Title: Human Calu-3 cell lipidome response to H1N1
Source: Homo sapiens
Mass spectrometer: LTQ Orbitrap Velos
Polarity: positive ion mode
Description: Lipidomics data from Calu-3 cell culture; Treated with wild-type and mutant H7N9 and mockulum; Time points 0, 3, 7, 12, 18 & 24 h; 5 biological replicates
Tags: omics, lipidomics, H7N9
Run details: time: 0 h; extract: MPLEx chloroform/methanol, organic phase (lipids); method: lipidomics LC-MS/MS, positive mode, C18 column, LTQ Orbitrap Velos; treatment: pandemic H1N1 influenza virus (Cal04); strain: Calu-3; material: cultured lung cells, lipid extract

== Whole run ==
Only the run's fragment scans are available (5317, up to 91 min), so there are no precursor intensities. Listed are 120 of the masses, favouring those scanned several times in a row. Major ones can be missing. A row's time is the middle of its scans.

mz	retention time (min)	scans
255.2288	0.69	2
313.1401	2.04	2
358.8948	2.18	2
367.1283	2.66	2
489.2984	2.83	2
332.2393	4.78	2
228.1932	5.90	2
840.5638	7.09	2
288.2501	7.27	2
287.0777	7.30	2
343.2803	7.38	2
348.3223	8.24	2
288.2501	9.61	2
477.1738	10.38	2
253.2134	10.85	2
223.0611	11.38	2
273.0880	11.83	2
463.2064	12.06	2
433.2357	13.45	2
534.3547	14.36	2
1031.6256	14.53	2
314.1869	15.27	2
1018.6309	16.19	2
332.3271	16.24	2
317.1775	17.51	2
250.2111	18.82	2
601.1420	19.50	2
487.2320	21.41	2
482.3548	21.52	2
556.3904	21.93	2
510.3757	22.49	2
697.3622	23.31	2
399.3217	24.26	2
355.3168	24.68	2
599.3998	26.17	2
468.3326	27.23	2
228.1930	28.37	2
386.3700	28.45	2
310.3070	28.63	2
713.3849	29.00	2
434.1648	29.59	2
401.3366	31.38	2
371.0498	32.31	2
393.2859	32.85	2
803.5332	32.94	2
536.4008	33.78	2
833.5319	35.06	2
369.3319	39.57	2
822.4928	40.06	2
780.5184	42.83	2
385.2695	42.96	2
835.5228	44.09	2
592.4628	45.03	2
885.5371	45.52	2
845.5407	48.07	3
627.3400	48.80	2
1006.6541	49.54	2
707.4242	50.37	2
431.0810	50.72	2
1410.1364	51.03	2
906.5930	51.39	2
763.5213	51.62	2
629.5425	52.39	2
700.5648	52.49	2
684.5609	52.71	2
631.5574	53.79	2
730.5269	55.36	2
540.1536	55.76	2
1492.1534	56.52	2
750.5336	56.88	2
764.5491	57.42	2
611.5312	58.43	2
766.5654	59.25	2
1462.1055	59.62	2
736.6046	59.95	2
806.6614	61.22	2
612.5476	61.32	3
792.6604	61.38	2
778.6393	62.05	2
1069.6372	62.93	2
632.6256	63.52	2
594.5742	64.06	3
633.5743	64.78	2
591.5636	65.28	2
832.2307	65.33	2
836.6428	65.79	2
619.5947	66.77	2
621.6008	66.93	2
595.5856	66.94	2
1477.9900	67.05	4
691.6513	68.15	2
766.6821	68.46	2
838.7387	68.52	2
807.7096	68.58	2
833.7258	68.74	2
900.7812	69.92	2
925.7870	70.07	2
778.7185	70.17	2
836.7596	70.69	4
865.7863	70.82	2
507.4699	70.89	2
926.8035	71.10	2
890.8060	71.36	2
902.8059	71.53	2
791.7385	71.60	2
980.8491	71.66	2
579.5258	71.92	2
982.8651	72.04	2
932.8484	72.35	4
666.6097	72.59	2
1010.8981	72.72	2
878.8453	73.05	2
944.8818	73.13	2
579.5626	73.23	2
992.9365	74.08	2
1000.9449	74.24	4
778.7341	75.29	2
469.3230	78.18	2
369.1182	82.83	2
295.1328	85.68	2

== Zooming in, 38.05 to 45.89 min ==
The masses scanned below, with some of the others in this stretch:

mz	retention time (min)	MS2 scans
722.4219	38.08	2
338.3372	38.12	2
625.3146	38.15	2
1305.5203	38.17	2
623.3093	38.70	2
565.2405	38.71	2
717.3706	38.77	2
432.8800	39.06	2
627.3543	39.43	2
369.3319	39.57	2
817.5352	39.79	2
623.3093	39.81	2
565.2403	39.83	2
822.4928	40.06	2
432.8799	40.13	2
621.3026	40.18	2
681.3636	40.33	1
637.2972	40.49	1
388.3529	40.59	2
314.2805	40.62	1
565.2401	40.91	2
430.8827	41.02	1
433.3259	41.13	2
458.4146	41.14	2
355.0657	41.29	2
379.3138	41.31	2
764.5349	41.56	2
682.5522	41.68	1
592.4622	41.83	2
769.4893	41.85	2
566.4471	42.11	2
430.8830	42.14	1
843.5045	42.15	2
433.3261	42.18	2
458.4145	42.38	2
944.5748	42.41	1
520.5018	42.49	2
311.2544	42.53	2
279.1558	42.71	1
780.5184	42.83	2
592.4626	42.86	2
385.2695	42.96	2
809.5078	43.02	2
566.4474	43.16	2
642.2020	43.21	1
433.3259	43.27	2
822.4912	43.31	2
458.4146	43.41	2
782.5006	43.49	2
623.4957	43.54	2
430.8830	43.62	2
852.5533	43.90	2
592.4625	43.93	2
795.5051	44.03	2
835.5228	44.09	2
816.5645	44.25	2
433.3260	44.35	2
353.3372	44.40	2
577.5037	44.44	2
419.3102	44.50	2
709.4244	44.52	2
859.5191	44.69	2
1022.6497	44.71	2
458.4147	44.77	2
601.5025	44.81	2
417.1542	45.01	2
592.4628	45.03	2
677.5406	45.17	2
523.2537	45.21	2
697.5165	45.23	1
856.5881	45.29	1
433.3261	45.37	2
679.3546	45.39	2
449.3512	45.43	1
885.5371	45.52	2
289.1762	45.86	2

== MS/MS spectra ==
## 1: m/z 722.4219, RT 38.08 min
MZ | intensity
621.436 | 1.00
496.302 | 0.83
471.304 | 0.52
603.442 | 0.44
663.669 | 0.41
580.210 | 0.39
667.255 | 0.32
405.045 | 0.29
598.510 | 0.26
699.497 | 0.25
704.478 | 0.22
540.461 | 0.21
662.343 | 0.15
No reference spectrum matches. Candidate ion formulas, none certain: C35H65NO12P+ 0.11.

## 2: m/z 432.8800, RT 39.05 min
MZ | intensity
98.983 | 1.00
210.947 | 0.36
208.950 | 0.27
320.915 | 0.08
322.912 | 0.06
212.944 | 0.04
Likely inorganic or metal-containing ion.

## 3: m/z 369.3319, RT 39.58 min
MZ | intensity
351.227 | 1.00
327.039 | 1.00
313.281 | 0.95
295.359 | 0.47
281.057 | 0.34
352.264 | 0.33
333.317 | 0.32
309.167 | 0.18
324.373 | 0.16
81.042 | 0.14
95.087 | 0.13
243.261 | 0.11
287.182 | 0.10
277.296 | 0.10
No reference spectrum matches. No confident formula.

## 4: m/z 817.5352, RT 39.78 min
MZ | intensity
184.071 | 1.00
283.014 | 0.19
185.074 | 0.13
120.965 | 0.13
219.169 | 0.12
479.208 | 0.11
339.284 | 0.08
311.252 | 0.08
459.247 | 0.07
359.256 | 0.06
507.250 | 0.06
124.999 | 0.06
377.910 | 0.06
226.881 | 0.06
Tentative composition C42H78N2O11P+. A better scan would help confirm this.

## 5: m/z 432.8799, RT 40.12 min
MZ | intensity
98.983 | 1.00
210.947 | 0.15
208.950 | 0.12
Likely inorganic or metal-containing ion.

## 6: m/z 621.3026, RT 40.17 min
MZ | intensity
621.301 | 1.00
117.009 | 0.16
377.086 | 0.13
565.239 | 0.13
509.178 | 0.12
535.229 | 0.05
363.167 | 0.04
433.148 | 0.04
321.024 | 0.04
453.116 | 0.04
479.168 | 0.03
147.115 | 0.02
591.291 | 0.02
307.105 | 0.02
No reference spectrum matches. Candidate ion formulas, none certain: C31H45N2O11+ 0.10. Precursor loses CH2O to 591.291, C4H8 to 565.239.

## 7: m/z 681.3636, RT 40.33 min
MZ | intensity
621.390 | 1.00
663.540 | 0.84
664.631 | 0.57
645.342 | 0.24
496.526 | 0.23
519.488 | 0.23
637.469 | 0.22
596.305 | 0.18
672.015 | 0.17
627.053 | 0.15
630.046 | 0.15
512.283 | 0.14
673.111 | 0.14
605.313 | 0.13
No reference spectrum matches. No confident formula. Precursor loses 2 H2O to 645.342.

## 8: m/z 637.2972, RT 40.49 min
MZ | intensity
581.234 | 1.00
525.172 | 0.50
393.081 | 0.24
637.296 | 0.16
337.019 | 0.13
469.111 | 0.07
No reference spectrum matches. Candidate ion formulas, none certain: C31H45N2O12+ 0.12; C34H46NaO10+ 0.11. Precursor loses C4H8 to 581.234.

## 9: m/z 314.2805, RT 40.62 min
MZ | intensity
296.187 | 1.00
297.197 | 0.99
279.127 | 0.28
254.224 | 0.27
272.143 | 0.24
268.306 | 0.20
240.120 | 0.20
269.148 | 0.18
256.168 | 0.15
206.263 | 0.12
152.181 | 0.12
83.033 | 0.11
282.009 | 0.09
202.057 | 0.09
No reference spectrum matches. No confident formula.

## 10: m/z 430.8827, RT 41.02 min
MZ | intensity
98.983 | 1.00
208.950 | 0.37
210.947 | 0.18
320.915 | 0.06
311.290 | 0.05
Likely inorganic or metal-containing ion.

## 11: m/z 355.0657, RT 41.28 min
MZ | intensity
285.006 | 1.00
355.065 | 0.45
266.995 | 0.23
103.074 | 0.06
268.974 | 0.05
Likely siloxane background ion.

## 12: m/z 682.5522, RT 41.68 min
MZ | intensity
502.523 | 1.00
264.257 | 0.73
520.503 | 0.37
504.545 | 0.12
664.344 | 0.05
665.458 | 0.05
Likely inorganic or metal-containing ion. A better scan would help confirm this.

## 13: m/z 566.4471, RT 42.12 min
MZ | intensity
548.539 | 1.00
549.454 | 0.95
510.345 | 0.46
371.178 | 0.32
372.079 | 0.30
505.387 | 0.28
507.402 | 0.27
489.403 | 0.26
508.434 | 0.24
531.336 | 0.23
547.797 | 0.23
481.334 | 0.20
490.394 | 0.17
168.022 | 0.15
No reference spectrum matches. No confident formula.

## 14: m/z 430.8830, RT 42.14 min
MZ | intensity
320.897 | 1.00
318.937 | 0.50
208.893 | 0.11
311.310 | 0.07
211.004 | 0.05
Likely inorganic or metal-containing ion. A better scan would help confirm this.

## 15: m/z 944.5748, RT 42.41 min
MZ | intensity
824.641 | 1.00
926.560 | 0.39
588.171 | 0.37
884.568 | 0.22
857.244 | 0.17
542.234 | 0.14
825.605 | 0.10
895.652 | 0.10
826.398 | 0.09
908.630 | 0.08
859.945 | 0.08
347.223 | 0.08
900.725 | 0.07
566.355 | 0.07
Likely formula C52H81NO14 ([M+H]+, ion C52H82NO14+). Much of the strong signal is not assigned to this ion.

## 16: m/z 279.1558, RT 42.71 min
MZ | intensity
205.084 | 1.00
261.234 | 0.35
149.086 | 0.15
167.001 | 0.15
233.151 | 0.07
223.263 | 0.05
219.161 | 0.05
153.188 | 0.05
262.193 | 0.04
Tentative composition C14H24NaO4+. A better scan would help confirm this.
Fragment ions: 233.151 C13H22NaO2+ (loss of CH2O2); 205.084 C10H14NaO3+ (loss of C4H10O)

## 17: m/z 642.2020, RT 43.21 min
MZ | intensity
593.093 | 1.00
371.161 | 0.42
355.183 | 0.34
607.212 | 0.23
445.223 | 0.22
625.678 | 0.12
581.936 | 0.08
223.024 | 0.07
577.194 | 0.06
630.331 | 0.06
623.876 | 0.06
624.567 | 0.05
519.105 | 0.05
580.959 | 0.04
Tentative composition C28H36NO16+. A better scan would help confirm this. Much of the strong signal is not assigned to this ion.

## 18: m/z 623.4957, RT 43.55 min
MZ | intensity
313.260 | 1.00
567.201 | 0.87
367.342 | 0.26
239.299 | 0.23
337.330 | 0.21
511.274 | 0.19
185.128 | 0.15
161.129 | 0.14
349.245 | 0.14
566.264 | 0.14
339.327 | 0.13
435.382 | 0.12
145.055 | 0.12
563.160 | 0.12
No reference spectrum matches. No confident formula.

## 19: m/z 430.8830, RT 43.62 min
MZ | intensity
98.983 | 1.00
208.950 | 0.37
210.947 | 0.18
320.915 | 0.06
Likely inorganic or metal-containing ion.

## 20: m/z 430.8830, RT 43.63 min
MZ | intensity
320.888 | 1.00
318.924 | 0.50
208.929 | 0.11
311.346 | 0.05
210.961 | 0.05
Likely inorganic or metal-containing ion. A better scan would help confirm this.

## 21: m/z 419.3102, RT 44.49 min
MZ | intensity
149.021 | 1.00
Tentative composition C18H35N12+. A better scan would help confirm this. Much of the strong signal is not assigned to this ion.

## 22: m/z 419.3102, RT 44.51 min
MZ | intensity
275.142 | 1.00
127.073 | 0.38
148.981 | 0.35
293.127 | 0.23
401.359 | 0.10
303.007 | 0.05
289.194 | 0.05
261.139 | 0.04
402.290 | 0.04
Tentative composition C18H35N12+. Much of the strong signal is not assigned to this ion.

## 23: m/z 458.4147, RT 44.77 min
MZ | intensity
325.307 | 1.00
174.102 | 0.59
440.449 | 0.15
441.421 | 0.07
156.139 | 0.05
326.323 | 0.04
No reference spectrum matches. No confident formula. Low-mass fragments fit 174.102 C10H12N3+, 156.139 C9H18NO+.

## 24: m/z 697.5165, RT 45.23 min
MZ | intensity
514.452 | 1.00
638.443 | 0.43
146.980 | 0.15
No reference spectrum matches. Candidate ion formulas, none certain: C42H69N2O6+ 0.09. Precursor loses C3H9N to 638.443.

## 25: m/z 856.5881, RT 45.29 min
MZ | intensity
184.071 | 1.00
Tentative composition C50H83NO8P+. A better scan would help confirm this.

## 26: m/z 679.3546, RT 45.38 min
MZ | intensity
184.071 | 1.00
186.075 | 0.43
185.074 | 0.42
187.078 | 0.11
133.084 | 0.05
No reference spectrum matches. No confident formula.

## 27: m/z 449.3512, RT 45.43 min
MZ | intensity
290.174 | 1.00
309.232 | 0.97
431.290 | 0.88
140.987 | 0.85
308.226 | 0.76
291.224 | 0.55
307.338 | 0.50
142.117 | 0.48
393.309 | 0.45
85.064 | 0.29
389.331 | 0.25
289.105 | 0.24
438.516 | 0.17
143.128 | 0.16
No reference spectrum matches. No confident formula. Precursor loses C2H4O2 to 389.331. Low-mass fragments fit 143.128 C6H15N4+.

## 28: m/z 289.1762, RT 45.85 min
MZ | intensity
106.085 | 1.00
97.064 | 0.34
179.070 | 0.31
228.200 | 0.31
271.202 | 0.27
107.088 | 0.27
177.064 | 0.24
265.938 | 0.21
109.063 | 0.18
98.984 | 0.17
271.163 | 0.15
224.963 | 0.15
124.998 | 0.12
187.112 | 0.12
Tentative composition C13H25N2O5+. The call may need more than this one scan.

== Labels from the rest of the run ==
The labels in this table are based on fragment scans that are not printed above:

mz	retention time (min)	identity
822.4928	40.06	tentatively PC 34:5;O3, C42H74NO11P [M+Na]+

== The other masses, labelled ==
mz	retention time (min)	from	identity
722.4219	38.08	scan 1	unknown
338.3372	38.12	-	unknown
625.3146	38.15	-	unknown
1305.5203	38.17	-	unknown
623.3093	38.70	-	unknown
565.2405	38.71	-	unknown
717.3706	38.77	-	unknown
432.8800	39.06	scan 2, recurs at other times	probably an inorganic or metal-containing ion (perhaps background, or a peak's tail)
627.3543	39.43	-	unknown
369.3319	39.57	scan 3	unknown
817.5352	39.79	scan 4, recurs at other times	tentatively C42H78N2O11P+ (perhaps background, or a peak's tail)
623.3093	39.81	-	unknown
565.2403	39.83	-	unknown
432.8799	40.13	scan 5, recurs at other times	probably an inorganic or metal-containing ion (perhaps background, or a peak's tail)
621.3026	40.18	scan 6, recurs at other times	unknown (perhaps background, or a peak's tail)
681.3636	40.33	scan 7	unknown
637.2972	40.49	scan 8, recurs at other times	unknown (perhaps background, or a peak's tail)
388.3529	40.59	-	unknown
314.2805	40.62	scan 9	unknown
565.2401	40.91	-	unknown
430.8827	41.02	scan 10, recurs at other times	probably an inorganic or metal-containing ion (perhaps background, or a peak's tail)
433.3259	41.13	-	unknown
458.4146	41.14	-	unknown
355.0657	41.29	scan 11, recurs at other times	probably a siloxane background ion (perhaps background, or a peak's tail)
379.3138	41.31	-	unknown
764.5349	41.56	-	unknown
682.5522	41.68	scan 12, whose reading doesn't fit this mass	unknown
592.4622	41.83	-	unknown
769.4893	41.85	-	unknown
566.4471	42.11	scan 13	unknown
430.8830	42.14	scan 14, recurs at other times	probably an inorganic or metal-containing ion (perhaps background, or a peak's tail)
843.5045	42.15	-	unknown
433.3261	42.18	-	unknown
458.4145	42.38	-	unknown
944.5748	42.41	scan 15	probably C52H81NO14 [M+H]+ (the spectrum may be mixed)
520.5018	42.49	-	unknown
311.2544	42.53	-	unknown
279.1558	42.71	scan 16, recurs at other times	tentatively C14H24NaO4+ (perhaps background, or a peak's tail)
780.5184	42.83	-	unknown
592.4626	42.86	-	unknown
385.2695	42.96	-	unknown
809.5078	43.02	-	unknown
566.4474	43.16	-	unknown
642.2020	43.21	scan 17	tentatively C28H36NO16+ (the spectrum may be mixed)
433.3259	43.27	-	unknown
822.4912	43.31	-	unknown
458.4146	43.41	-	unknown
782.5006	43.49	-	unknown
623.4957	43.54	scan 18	unknown
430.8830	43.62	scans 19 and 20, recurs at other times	probably an inorganic or metal-containing ion (perhaps background, or a peak's tail)
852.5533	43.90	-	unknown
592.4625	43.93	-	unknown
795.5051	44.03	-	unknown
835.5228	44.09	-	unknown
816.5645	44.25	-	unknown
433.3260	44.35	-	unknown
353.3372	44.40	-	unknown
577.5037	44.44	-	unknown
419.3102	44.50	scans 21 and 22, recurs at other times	tentatively C18H35N12+ (the spectrum may be mixed) (perhaps background, or a peak's tail)
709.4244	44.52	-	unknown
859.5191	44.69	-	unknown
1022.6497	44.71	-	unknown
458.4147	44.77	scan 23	unknown
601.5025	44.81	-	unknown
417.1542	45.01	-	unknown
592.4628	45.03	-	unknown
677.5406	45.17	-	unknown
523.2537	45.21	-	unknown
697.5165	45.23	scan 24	unknown
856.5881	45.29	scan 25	tentatively C50H83NO8P+
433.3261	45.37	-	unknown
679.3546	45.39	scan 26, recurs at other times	unknown (perhaps background, or a peak's tail)
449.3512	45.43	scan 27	unknown
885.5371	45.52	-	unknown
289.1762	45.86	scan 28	tentatively C13H25N2O5+